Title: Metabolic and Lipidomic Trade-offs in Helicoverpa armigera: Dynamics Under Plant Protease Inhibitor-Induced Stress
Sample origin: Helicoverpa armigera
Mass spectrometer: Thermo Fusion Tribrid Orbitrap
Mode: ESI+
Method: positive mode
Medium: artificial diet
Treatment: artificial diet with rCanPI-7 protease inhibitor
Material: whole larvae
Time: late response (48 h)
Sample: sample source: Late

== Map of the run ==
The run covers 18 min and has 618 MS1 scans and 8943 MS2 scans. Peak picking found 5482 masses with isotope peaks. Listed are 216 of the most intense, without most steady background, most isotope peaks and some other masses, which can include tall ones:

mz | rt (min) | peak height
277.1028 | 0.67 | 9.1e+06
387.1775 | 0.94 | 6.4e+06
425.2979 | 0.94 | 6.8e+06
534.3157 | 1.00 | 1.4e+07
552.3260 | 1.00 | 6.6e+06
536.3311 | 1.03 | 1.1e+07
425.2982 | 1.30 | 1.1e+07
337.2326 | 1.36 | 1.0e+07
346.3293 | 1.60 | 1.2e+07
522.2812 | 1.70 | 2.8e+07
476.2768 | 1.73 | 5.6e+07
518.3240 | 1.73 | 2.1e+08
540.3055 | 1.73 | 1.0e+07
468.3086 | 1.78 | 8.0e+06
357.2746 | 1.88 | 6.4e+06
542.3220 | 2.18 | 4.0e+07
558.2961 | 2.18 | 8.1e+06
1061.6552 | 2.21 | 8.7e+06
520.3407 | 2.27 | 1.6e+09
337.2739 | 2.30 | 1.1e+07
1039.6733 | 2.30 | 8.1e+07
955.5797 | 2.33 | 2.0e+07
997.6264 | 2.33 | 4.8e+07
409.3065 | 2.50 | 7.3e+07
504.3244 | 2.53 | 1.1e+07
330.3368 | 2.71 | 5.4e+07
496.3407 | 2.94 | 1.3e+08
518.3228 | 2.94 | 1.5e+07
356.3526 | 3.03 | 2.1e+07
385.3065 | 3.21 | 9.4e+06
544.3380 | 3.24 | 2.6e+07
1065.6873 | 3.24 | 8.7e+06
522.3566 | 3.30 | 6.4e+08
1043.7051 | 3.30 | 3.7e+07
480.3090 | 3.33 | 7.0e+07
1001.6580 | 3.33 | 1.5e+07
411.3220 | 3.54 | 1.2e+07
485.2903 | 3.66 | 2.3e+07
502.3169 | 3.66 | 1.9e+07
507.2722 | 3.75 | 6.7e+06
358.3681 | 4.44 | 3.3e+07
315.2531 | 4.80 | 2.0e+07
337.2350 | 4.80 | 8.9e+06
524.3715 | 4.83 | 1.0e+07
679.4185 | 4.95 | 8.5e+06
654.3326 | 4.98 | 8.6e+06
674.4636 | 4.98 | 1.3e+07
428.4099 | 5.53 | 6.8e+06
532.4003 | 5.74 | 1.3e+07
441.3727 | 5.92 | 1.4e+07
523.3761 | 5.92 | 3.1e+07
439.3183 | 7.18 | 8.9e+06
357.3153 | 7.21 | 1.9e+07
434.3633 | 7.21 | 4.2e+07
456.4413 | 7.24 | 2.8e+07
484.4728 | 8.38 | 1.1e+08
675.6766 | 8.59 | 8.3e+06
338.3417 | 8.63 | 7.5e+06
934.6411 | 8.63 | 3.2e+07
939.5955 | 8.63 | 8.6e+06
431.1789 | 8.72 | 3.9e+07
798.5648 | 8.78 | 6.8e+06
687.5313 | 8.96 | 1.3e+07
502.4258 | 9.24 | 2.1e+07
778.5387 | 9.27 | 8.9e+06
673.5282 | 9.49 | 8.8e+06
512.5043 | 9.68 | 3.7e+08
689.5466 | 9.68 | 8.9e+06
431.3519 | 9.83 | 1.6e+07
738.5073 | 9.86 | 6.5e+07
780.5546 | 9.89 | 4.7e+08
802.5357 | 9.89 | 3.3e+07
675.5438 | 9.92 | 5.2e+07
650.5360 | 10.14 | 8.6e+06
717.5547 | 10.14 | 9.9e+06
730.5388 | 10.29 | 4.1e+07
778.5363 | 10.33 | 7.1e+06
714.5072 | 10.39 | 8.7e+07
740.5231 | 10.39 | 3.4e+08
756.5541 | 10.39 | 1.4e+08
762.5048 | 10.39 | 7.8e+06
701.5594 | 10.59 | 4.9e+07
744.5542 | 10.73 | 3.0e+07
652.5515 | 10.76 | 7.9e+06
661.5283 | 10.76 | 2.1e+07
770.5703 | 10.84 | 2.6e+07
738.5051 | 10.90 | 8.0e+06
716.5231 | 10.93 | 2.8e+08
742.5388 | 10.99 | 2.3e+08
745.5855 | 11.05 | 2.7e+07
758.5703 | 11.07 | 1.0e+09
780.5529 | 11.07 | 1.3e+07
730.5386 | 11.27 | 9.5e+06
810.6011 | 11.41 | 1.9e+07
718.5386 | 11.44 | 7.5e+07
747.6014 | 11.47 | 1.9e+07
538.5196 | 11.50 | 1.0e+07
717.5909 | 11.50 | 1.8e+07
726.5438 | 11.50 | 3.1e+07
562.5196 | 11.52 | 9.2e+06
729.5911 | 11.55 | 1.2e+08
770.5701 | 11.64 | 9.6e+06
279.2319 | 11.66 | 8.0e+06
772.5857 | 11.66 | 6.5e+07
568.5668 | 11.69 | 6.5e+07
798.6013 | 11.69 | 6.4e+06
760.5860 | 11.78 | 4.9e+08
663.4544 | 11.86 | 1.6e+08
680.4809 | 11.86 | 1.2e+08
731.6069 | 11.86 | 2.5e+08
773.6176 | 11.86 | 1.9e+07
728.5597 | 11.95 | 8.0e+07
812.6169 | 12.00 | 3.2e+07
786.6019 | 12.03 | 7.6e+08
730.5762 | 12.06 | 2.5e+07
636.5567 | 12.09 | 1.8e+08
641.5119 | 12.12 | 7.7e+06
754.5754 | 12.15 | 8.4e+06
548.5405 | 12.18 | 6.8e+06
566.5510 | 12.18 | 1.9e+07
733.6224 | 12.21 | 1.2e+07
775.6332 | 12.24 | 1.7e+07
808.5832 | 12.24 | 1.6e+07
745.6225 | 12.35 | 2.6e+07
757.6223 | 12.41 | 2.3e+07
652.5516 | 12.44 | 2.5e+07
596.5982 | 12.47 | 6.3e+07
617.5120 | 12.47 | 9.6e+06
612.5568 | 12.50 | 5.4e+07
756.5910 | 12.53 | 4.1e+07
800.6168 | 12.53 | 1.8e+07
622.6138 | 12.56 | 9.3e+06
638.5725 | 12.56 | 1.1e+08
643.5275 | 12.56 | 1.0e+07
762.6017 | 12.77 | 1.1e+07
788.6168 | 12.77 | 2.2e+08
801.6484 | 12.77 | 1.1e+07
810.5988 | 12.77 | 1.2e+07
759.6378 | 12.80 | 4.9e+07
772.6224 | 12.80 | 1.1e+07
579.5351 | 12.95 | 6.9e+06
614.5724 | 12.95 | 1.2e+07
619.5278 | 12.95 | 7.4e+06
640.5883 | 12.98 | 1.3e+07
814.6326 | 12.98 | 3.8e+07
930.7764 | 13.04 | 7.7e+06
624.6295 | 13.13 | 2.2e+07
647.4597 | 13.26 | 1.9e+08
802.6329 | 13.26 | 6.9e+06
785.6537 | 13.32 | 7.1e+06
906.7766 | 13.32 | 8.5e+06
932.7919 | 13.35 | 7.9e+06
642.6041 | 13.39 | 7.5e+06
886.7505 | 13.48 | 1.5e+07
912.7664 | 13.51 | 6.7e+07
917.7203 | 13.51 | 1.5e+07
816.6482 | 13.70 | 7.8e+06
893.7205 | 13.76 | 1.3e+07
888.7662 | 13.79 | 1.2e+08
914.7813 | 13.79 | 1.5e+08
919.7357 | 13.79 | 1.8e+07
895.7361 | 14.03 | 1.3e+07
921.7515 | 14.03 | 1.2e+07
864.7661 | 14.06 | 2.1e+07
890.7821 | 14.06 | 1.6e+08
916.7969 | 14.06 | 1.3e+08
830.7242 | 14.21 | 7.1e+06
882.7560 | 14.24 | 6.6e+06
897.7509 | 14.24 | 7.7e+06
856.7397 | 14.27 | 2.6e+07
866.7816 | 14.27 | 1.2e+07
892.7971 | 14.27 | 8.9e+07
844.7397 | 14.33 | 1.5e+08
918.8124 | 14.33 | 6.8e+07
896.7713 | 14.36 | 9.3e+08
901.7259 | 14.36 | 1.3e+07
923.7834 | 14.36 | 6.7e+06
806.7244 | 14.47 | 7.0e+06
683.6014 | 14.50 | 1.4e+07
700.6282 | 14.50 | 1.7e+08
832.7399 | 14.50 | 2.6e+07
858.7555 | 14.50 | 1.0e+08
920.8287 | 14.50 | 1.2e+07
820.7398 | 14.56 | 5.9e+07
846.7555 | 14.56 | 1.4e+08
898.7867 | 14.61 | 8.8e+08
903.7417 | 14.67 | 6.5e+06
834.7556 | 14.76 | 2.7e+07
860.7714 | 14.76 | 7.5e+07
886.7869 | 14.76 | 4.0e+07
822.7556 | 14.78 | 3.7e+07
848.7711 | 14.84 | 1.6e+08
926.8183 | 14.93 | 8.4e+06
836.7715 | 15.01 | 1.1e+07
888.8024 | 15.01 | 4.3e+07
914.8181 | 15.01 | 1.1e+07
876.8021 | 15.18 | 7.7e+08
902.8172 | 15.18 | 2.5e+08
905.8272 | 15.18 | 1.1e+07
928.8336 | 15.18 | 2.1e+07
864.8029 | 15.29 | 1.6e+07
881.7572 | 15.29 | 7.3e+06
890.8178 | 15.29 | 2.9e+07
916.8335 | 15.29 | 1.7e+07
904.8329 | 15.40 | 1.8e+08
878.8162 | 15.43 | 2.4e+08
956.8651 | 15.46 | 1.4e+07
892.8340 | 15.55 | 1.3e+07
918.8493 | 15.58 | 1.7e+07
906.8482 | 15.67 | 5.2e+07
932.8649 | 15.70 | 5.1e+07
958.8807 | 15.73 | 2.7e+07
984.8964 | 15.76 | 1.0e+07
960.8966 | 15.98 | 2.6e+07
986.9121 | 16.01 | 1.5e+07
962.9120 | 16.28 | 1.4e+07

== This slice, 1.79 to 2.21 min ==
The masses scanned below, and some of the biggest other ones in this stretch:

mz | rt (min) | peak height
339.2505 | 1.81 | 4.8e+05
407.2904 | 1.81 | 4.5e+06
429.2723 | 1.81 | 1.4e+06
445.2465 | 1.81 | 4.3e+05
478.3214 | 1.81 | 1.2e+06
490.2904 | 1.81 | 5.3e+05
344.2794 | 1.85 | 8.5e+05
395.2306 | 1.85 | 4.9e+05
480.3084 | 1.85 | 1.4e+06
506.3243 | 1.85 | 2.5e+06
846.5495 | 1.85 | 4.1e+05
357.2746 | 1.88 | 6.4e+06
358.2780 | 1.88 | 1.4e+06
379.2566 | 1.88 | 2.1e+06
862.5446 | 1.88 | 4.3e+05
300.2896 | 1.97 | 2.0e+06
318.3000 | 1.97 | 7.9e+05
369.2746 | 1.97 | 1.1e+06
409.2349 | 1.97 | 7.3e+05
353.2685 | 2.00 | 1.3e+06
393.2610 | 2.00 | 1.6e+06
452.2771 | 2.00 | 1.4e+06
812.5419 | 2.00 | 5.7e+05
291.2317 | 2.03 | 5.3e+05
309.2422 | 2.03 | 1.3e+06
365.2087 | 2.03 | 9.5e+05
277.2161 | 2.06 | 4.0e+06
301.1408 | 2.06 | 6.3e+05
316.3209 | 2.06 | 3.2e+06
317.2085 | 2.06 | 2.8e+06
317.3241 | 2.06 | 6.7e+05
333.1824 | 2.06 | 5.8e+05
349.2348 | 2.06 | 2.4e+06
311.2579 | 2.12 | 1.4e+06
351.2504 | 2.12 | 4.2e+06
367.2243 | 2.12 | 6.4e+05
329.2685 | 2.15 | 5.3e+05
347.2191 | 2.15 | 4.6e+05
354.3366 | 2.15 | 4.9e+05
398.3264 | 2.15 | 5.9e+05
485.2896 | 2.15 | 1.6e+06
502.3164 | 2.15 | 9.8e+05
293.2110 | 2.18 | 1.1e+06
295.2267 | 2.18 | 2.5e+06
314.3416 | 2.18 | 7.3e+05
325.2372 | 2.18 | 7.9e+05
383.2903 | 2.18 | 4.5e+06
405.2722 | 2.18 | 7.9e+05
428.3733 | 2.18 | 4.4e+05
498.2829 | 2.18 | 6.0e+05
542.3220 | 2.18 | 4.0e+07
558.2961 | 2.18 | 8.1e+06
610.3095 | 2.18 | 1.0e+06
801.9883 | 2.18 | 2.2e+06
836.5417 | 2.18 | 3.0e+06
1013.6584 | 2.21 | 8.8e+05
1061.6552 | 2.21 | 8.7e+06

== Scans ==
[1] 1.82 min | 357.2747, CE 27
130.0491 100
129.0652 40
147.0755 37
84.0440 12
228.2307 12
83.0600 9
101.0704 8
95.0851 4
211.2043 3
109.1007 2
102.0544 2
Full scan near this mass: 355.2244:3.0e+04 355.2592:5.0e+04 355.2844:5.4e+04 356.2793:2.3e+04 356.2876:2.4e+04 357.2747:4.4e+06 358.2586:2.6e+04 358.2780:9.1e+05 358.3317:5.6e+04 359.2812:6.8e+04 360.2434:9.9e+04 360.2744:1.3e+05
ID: Level 2: Gln-C14:0 | C19H36N2O4 | [M+H]+ | CCCCCCCCCCCCCC(=O)NC(CCC(N)=O)C(=O)O The spectrum does not place double bonds or branches.
Annotated peaks: m/z 228.2307 C14H30NO+ | m/z 211.2043 C14H27O+ | m/z 147.0755 C5H11N2O3+ | m/z 130.0491 C5H8NO3+ | m/z 129.0652 C5H9N2O2+ | m/z 109.1007 C8H13+ | m/z 102.0544 C4H8NO2+ | m/z 101.0704 C4H9N2O+ | m/z 95.0851 C7H11+ | m/z 84.0440 C4H6NO+ | m/z 83.0600 C4H7N2+

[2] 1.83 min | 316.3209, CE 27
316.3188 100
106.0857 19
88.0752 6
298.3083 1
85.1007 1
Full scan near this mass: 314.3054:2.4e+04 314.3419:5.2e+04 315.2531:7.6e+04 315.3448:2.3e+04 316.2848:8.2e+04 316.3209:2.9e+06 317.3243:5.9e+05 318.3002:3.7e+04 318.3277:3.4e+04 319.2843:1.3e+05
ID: Composition C19H42NO2+; not identified further.
Annotated peaks: m/z 316.3188 C19H42NO2+ (precursor) | m/z 298.3083 C19H40NO+ loss of H2O | m/z 85.1007 C6H13+

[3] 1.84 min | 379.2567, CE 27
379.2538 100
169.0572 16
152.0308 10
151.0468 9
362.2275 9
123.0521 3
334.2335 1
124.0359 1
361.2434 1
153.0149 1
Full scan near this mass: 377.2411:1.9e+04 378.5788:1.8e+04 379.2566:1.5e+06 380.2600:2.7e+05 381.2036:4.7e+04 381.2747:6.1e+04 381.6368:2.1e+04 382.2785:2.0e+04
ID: Elutes with scan 1, and together they fit one molecule, C19H36N2O4, as [M+H]+ there and [M+Na]+ here. [M+Na]+ of C19H36N2O4; a weak lead is Gln-C14:0, CCCCCCCCCCCCCC(=O)NC(CCC(N)=O)C(=O)O or something close to it. Class: Carboxylic acids and derivatives.
Candidates for C19H36N2O4 [M+Na]+, with the chance of each: Gln-C14:0, CCCCCCCCCCCCCC(=O)NC(CCC(N)=O)C(=O)O: 0.36 | not listed: 0.64
Annotated peaks: m/z 379.2538 C19H36N2NaO4+ (precursor) | m/z 362.2275 C19H33NNaO4+ loss of NH3 | m/z 361.2434 C19H34N2NaO3+ loss of H2O | m/z 334.2335 C18H33NNaO3+ loss of CH3NO | m/z 169.0572 C5H10N2NaO3+ | m/z 152.0308 C5H7NNaO3+ | m/z 151.0468 C5H8N2NaO2+ | m/z 124.0359 C4H7NNaO2+ | m/z 123.0521 C4H8N2NaO+

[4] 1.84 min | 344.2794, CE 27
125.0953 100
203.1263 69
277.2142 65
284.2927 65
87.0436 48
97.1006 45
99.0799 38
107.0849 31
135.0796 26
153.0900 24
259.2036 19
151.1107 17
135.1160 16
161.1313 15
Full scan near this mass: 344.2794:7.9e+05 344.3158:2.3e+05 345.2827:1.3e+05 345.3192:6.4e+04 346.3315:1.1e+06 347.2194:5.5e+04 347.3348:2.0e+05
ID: Tentative composition C19H38NO4+. Another ion of the same compound would help confirm this.
Annotated peaks: m/z 277.2142 C18H29O2+ | m/z 259.2036 C18H27O+ | m/z 203.1263 C10H19O4+ | m/z 161.1313 C12H17+ | m/z 153.0900 C9H13O2+ | m/z 151.1107 C10H15O+ | m/z 135.1160 C10H15+ | m/z 135.0796 C9H11O+ | m/z 125.0953 C8H13O+ | m/z 107.0849 C8H11+ | m/z 99.0799 C6H11O+ | m/z 97.1006 C7H13+ | m/z 87.0436 C4H7O2+

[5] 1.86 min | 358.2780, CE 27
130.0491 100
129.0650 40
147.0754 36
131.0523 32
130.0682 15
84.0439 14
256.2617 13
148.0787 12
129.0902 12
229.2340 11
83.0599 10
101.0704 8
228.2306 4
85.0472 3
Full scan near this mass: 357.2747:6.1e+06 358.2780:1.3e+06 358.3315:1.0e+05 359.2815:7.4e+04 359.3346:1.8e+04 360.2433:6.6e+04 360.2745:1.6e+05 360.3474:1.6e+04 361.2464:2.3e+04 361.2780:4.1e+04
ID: [M+H]+ of C19H36N2O4; a weak lead is Gln-C14:0, CCCCCCCCCCCCCC(=O)NC(CCC(N)=O)C(=O)O or something close to it. The selected precursor is its M+1 isotope peak.

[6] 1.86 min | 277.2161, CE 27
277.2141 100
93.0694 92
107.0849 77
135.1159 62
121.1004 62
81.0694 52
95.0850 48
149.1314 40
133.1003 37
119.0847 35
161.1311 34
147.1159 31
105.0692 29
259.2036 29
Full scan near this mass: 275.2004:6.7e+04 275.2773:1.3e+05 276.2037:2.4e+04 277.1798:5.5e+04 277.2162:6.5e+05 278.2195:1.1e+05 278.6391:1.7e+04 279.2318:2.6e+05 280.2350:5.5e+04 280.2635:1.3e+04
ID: Composition C18H29O2+; not identified further.
Annotated peaks: m/z 277.2141 C18H29O2+ (precursor) | m/z 259.2036 C18H27O+ loss of H2O | m/z 161.1311 C12H17+ | m/z 149.1314 C11H17+ | m/z 147.1159 C11H15+ | m/z 135.1159 C10H15+ | m/z 133.1003 C10H13+ | m/z 121.1004 C9H13+ | m/z 119.0847 C9H11+ | m/z 107.0849 C8H11+ | m/z 105.0692 C8H9+ | m/z 95.0850 C7H11+ | m/z 93.0694 C7H9+ | m/z 81.0694 C6H9+

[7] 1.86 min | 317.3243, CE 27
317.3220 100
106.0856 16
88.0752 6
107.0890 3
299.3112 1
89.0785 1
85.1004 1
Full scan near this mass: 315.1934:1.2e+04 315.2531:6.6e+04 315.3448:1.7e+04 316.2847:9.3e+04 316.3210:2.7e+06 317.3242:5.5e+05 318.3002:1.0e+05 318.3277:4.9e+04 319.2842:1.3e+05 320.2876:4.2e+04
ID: Composition C19H42NO2+; not identified further. The selected precursor is its M+1 isotope peak.

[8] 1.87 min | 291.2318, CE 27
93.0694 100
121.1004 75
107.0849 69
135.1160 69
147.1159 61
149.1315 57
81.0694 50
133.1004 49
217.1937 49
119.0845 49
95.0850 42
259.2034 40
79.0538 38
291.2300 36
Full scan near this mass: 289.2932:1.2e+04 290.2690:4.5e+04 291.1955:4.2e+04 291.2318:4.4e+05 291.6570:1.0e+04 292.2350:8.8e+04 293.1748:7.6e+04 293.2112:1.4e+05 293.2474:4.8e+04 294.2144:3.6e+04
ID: Composition C19H31O2+; not identified further. Class: Fatty Acyls.
Annotated peaks: m/z 291.2300 C19H31O2+ (precursor) | m/z 259.2034 C18H27O+ loss of CH4O | m/z 217.1937 C16H25+ loss of C3H6O2 | m/z 149.1315 C11H17+ | m/z 147.1159 C11H15+ | m/z 135.1160 C10H15+ | m/z 133.1004 C10H13+ | m/z 121.1004 C9H13+ | m/z 119.0845 C9H11+ | m/z 107.0849 C8H11+ | m/z 95.0850 C7H11+ | m/z 93.0694 C7H9+ | m/z 81.0694 C6H9+ | m/z 79.0538 C6H7+

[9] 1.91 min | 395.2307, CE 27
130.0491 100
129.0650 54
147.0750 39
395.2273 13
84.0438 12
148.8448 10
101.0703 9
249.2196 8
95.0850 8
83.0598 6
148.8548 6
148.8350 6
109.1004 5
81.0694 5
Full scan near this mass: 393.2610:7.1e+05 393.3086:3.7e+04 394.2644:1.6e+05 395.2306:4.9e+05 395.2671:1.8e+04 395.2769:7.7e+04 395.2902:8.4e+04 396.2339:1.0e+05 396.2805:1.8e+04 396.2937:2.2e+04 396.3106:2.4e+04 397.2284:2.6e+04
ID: Elutes with scan 1, and the two masses fit one molecule, C19H36N2O4, as [M+H]+ there and [M+K]+ here. [M+K]+ of C19H36N2O4; a weak lead is Gln-C14:0, CCCCCCCCCCCCCC(=O)NC(CCC(N)=O)C(=O)O or something close to it. Class: Carboxylic acids and derivatives. Another ion of the same compound would help confirm this.
Annotated peaks: m/z 395.2273 C19H36KN2O4+ (precursor) | m/z 249.2196 C17H29O+ | m/z 147.0750 C5H11N2O3+ | m/z 130.0491 C5H8NO3+ | m/z 129.0650 C5H9N2O2+ | m/z 109.1004 C8H13+ | m/z 101.0703 C4H9N2O+ | m/z 95.0850 C7H11+ | m/z 84.0438 C4H6NO+ | m/z 83.0598 C4H7N2+ | m/z 81.0694 C6H9+

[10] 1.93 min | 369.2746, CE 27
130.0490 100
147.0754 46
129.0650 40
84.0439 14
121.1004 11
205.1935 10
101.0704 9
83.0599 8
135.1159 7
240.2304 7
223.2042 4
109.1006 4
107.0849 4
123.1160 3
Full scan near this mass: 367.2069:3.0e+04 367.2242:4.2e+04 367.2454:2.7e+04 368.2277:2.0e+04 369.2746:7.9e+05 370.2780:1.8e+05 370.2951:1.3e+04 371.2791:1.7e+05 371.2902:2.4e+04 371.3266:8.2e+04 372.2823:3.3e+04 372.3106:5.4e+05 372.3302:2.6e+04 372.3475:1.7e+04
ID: Ion C20H37N2O4+, likely [M+H]+ of C20H36N2O4; structure open. Class: Carboxylic acids and derivatives.
Annotated peaks: m/z 240.2304 C15H30NO+ | m/z 223.2042 C15H27O+ | m/z 205.1935 C15H25+ | m/z 147.0754 C5H11N2O3+ | m/z 135.1159 C10H15+ | m/z 130.0490 C5H8NO3+ | m/z 129.0650 C5H9N2O2+ | m/z 121.1004 C9H13+ | m/z 101.0704 C4H9N2O+ | m/z 84.0439 C4H6NO+ | m/z 83.0599 C4H7N2+

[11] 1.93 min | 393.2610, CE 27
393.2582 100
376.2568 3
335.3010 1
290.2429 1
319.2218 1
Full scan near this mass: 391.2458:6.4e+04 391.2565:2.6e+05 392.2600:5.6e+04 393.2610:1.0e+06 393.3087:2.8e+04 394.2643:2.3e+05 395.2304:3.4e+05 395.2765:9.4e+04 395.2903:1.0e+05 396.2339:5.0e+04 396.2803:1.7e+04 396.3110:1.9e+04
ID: Tentatively the lipid MG 18:2;O (C21H38O5, [M+Na]+). Another ion of the same compound would help confirm this.
Annotated peaks: m/z 393.2582 C21H38NaO5+ (precursor) | m/z 319.2218 C18H32NaO3+ loss of C3H6O2

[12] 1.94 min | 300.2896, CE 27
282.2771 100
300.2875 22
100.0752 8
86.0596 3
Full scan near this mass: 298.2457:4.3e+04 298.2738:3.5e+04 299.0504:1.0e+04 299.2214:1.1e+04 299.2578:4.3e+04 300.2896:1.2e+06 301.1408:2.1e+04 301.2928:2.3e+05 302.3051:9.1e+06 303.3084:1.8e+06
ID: Tentatively the lipid SPB 18:1;O2 (C18H37NO2, [M+H]+).
Annotated peaks: m/z 300.2875 C18H38NO2+ (precursor) | m/z 282.2771 C18H36NO+ loss of H2O | m/z 100.0752 C5H10NO+

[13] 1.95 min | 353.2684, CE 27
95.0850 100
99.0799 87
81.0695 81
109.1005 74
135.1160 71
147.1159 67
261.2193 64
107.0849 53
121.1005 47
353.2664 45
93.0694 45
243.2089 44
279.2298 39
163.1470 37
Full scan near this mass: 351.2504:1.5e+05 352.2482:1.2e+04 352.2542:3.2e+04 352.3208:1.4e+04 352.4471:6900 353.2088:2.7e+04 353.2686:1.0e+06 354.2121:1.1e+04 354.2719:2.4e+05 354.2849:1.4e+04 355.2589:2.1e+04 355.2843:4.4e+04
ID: Ion C21H37O4+, likely [M+H-H2O]+ of C21H38O5; structure open.
Annotated peaks: m/z 353.2664 C21H37O4+ (precursor) | m/z 279.2298 C18H31O2+ loss of C3H6O2 | m/z 261.2193 C18H29O+ loss of C3H8O3 | m/z 243.2089 C18H27+ | m/z 163.1470 C12H19+ | m/z 147.1159 C11H15+ | m/z 135.1160 C10H15+ | m/z 121.1005 C9H13+ | m/z 109.1005 C8H13+ | m/z 107.0849 C8H11+ | m/z 99.0799 C6H11O+ | m/z 95.0850 C7H11+ | m/z 93.0694 C7H9+ | m/z 81.0695 C6H9+

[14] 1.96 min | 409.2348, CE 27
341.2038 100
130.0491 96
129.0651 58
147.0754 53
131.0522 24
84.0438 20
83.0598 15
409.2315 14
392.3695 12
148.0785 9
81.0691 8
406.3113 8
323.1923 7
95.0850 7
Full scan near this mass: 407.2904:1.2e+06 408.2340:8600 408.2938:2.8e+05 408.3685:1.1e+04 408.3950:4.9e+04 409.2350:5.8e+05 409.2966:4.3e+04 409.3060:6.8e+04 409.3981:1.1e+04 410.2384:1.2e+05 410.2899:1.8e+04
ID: Comes out with scan 11, and together they fit one molecule, C21H38O5, as [M+Na]+ there and [M+K]+ here. That would make the ion C21H38KO5+.

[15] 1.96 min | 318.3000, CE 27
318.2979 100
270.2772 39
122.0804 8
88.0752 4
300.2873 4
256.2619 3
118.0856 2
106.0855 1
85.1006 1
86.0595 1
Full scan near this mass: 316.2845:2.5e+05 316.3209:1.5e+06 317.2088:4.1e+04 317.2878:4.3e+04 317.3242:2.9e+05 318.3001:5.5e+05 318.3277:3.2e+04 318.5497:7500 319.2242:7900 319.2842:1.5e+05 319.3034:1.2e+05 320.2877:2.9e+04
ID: Composition C18H40NO3+; not identified further.
Candidates for C18H39NO3 [M+H]+, with the chance of each: N,N-bis(2-hydroxyethyl)tetradecan-1-amine oxide, CCCCCCCCCCCCCC[N+]([O-])(CCO)CCO: 0.27 | not listed: 0.73
Annotated peaks: m/z 318.2979 C18H40NO3+ (precursor) | m/z 300.2873 C18H38NO2+ loss of H2O | m/z 270.2772 C17H36NO+ loss of CH4O2 | m/z 256.2619 C16H34NO+ loss of C2H6O2 | m/z 122.0804 C4H12NO3+ | m/z 118.0856 C5H12NO2+ | m/z 88.0752 C4H10NO+

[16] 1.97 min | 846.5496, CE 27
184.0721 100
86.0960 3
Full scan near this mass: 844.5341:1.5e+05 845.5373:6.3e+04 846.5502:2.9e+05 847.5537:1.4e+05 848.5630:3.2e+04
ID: [M+H]+ of C44H80NO12P; a weak lead is CCC=CCC(O)C=CC1OC(O)CC(O)C1CC=CCCCC(=O)OC(COC(=O)CCCCCCCCCCCCCCC)COP(=O)([O-])OCC[N+](C)(C)C or something close to it.
Annotated peaks: m/z 184.0721 C5H15NO4P+

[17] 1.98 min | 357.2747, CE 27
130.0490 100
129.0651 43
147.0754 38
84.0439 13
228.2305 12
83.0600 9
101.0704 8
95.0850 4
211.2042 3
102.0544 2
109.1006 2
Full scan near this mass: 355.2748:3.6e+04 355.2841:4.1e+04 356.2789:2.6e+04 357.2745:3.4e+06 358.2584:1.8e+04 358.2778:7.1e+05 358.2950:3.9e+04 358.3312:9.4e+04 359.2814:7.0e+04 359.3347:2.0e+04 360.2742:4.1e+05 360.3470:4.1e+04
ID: [M+H]+ of Gln-C14:0 (C19H36N2O4); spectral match. CCCCCCCCCCCCCC(=O)NC(CCC(N)=O)C(=O)O Chain isomers are possible.
Annotated peaks: m/z 228.2305 C14H30NO+ | m/z 211.2042 C14H27O+ | m/z 147.0754 C5H11N2O3+ | m/z 130.0490 C5H8NO3+ | m/z 129.0651 C5H9N2O2+ | m/z 109.1006 C8H13+ | m/z 102.0544 C4H8NO2+ | m/z 101.0704 C4H9N2O+ | m/z 95.0850 C7H11+ | m/z 84.0439 C4H6NO+ | m/z 83.0600 C4H7N2+

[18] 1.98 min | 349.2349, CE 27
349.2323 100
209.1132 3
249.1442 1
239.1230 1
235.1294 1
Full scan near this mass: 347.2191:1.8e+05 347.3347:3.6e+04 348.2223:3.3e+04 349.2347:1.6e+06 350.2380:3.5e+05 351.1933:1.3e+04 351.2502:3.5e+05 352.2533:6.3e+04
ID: Tentative composition C19H34NaO4+.
Annotated peaks: m/z 349.2323 C19H34NaO4+ (precursor) | m/z 249.1442 C13H22NaO3+ | m/z 239.1230 C11H20NaO4+ | m/z 235.1294 C12H20NaO3+ | m/z 209.1132 C10H18NaO3+

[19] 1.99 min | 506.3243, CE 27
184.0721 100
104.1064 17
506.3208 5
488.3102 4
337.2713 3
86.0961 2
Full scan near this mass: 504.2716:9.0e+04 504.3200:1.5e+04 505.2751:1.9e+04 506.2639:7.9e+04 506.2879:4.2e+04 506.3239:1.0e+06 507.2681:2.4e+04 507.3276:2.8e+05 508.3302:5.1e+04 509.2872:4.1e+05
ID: LPC 17:2, C25H48NO7P, [M+H]+; lysophosphatidylcholine by its class-specific fragments.
Annotated peaks: m/z 506.3208 C25H49NO7P+ (precursor) | m/z 184.0721 C5H15NO4P+ | m/z 104.1064 C5H14NO+

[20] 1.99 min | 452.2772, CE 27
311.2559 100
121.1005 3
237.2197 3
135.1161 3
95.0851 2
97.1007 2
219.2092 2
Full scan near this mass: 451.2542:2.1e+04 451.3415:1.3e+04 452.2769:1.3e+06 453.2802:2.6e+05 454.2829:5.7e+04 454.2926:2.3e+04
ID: [M+H]+ of LPE 16:1, C21H42NO7P (rule-based lipid annotation).
Annotated peaks: m/z 311.2559 C19H35O3+

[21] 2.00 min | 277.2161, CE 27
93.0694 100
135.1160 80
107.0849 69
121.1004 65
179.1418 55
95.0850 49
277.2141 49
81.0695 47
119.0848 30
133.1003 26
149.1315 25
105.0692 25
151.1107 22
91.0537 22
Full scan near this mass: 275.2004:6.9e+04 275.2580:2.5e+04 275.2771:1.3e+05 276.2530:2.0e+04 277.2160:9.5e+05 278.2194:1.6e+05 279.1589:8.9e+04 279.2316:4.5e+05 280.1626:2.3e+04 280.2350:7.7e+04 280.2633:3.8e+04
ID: Composition C18H29O2+; not identified further.
Annotated peaks: m/z 277.2141 C18H29O2+ (precursor) | m/z 179.1418 C12H19O+ loss of C6H10O | m/z 151.1107 C10H15O+ | m/z 149.1315 C11H17+ | m/z 135.1160 C10H15+ | m/z 133.1003 C10H13+ | m/z 121.1004 C9H13+ | m/z 119.0848 C9H11+ | m/z 107.0849 C8H11+ | m/z 105.0692 C8H9+ | m/z 95.0850 C7H11+ | m/z 93.0694 C7H9+ | m/z 91.0537 C7H7+ | m/z 81.0695 C6H9+

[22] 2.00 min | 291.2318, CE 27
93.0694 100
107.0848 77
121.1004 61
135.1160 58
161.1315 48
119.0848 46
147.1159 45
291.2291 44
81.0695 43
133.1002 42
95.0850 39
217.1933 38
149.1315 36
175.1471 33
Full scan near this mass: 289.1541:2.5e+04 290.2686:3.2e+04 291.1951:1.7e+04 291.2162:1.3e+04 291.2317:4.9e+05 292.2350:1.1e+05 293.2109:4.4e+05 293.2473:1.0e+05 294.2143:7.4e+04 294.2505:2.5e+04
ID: Composition C19H31O2+; not identified further.
Annotated peaks: m/z 291.2291 C19H31O2+ (precursor) | m/z 217.1933 C16H25+ loss of C3H6O2 | m/z 175.1471 C13H19+ | m/z 161.1315 C12H17+ | m/z 149.1315 C11H17+ | m/z 147.1159 C11H15+ | m/z 135.1160 C10H15+ | m/z 133.1002 C10H13+ | m/z 121.1004 C9H13+ | m/z 119.0848 C9H11+ | m/z 107.0848 C8H11+ | m/z 95.0850 C7H11+ | m/z 93.0694 C7H9+ | m/z 81.0695 C6H9+

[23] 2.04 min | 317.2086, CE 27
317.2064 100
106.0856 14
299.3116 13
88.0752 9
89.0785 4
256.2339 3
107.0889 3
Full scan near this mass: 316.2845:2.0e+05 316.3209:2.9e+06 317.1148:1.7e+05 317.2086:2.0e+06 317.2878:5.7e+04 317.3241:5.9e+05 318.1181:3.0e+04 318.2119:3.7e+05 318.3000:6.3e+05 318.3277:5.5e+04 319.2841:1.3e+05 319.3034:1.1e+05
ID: Composition C18H30NaO3+; not identified further. Another ion of the same compound would help confirm this.

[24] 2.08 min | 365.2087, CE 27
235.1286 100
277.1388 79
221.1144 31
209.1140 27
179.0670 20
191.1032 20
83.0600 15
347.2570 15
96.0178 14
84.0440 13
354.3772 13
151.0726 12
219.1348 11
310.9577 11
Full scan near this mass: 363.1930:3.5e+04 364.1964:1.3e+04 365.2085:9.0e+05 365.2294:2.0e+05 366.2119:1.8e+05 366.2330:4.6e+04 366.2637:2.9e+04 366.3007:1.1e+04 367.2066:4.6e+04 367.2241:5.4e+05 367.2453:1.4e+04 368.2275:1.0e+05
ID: Composition C19H34KO4+; not identified further. Another ion of the same compound would help confirm this.

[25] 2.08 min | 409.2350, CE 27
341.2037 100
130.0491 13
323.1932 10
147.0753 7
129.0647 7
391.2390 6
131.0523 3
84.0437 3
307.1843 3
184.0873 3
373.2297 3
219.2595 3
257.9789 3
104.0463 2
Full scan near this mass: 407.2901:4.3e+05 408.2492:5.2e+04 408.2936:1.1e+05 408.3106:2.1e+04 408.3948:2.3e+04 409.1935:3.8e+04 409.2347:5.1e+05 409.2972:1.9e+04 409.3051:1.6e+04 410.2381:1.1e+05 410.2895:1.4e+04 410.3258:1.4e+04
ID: Comes out with scan 11, and together they fit one molecule, C21H38O5, as [M+Na]+ there and [M+K]+ here. The ion is then C21H38KO5+.

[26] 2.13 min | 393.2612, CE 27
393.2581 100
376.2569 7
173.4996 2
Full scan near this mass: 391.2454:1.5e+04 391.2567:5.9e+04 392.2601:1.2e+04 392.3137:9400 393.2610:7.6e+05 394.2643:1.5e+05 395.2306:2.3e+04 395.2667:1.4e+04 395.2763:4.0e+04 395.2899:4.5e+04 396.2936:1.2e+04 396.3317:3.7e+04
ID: Tentatively the lipid MG 18:2;O (C21H38O5, [M+Na]+). Another ion of the same compound would help confirm this.

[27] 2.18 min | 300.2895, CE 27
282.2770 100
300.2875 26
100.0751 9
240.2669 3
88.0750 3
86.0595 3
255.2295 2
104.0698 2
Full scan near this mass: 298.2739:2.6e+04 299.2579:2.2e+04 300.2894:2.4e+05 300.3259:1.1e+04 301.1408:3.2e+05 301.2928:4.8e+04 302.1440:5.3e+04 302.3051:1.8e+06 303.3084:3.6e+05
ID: Tentatively the lipid SPB 18:1;O2 (C18H37NO2, [M+H]+).
Annotated peaks: m/z 300.2875 C18H38NO2+ (precursor) | m/z 282.2770 C18H36NO+ loss of H2O | m/z 100.0751 C5H10NO+

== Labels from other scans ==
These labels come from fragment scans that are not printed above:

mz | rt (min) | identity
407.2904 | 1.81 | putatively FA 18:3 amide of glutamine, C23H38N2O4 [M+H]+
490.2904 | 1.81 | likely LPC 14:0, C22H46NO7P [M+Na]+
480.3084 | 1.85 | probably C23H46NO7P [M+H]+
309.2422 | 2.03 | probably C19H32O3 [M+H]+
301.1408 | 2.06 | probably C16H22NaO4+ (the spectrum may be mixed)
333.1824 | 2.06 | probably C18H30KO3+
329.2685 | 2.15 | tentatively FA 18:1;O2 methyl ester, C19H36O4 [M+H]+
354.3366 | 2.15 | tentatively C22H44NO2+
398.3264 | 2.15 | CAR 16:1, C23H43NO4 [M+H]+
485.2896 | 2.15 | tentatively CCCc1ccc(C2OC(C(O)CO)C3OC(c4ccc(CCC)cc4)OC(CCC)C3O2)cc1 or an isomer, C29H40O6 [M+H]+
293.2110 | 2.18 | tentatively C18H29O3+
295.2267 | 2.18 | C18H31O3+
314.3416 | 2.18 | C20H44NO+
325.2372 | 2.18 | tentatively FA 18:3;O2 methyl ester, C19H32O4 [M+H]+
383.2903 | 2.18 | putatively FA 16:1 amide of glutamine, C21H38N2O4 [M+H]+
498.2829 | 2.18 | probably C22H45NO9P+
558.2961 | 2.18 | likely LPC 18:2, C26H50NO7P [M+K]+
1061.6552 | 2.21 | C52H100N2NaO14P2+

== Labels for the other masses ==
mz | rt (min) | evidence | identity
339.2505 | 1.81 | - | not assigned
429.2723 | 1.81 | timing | probably [M+Na]+ of the molecule that gives 407.2904 (putatively FA 18:3 amide of glutamine)
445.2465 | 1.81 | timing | probably [M+K]+ of the molecule that gives 407.2904 (putatively FA 18:3 amide of glutamine)
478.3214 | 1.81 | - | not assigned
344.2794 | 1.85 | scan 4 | tentatively C19H38NO4+
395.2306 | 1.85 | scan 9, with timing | probably [M+K]+ of the molecule that gives 357.2746 (putatively Gln-C14:0 or an isomer)
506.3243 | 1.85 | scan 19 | LPC 17:2, C25H48NO7P [M+H]+
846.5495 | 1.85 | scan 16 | tentatively CCC=CCC(O)C=CC1OC(O)CC(O)C1CC=CCCCC(=O)OC(COC(=O)CCCCCCCCCCCCCCC)COP(=O)([O-])OCC[N+](C)(C)C or an isomer, C44H80NO12P [M+H]+
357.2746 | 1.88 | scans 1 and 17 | putatively Gln-C14:0 or an isomer, C19H36N2O4 [M+H]+
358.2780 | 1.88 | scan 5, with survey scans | probably an isotope peak of 357.2746
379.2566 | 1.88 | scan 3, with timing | probably [M+Na]+ of the molecule that gives 357.2746 (putatively Gln-C14:0 or an isomer)
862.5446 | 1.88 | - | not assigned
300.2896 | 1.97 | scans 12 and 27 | tentatively SPB 18:1;O2, C18H37NO2 [M+H]+
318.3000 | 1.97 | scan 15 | C18H40NO3+
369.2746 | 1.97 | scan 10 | probably C20H36N2O4 [M+H]+
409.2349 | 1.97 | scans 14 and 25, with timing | probably [M+K]+ of the molecule that gives 393.2610 (tentatively MG 18:2;O)
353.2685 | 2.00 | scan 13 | probably C21H38O5 [M+H-H2O]+
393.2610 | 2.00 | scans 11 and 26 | tentatively MG 18:2;O, C21H38O5 [M+Na]+
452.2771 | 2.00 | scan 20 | LPE 16:1, C21H42NO7P [M+H]+
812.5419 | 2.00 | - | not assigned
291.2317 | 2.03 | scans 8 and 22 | C19H31O2+
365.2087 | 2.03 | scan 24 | probably C19H34KO4+
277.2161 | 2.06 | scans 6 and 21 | C18H29O2+
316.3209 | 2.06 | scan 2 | C19H42NO2+
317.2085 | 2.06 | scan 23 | probably C18H30NaO3+
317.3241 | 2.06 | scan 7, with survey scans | probably an isotope peak of 316.3209
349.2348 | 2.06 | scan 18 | tentatively C19H34NaO4+
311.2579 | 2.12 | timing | probably [M+H-H2O]+ of the molecule that gives 329.2685 (tentatively FA 18:1;O2 methyl ester)
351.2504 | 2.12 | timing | probably [M+Na]+ of the molecule that gives 329.2685 (tentatively FA 18:1;O2 methyl ester)
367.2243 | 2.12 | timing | probably [M+K]+ of the molecule that gives 329.2685 (tentatively FA 18:1;O2 methyl ester)
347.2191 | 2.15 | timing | probably [M+Na]+ of the molecule that gives 325.2372 (tentatively FA 18:3;O2 methyl ester)
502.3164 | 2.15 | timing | probably [M+NH4]+ of the molecule that gives 485.2896 (C29H40O6)
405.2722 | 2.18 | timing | probably [M+Na]+ of the molecule that gives 383.2903 (putatively FA 16:1 amide of glutamine)
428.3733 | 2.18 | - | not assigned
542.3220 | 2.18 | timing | probably [M+Na]+ of the molecule that gives 558.2961 (likely LPC 18:2)
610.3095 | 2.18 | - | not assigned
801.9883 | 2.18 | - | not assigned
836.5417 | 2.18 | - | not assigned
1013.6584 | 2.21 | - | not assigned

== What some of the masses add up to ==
- At 1.81 min, 3 masses probably come from one molecule, putatively FA 18:3 amide of glutamine (C23H38N2O4): 407.2904 [M+H]+, 429.2723 [M+Na]+ and 445.2465 [M+K]+.
- At 1.88 min, 3 masses probably come from one molecule, putatively Gln-C14:0 or an isomer (C19H36N2O4): 357.2746 [M+H]+, 379.2566 [M+Na]+ and 395.2306 [M+K]+.
- At 2.00 min, 2 masses probably come from one molecule, tentatively MG 18:2;O (C21H38O5): 393.2610 [M+Na]+ and 409.2349 [M+K]+.
- At 2.15 min, 2 masses probably come from one molecule, tentatively CCCc1ccc(C2OC(C(O)CO)C3OC(c4ccc(CCC)cc4)OC(CCC)C3O2)cc1 or an isomer (C29H40O6): 485.2896 [M+H]+ and 502.3164 [M+NH4]+.
- At 2.15 min, 4 masses probably come from one molecule, tentatively FA 18:1;O2 methyl ester (C19H36O4): 329.2685 [M+H]+, 351.2504 [M+Na]+, 367.2243 [M+K]+ and 311.2579 [M+H-H2O]+.
- At 2.18 min, 2 masses probably come from one molecule, likely LPC 18:2 (C26H50NO7P): 558.2961 [M+K]+ and 542.3220 [M+Na]+.
- At 2.18 min, 2 masses probably come from one molecule, putatively FA 16:1 amide of glutamine (C21H38N2O4): 383.2903 [M+H]+ and 405.2722 [M+Na]+.
- At 2.18 min, 2 masses probably come from one molecule, tentatively FA 18:3;O2 methyl ester (C19H32O4): 325.2372 [M+H]+ and 347.2191 [M+Na]+.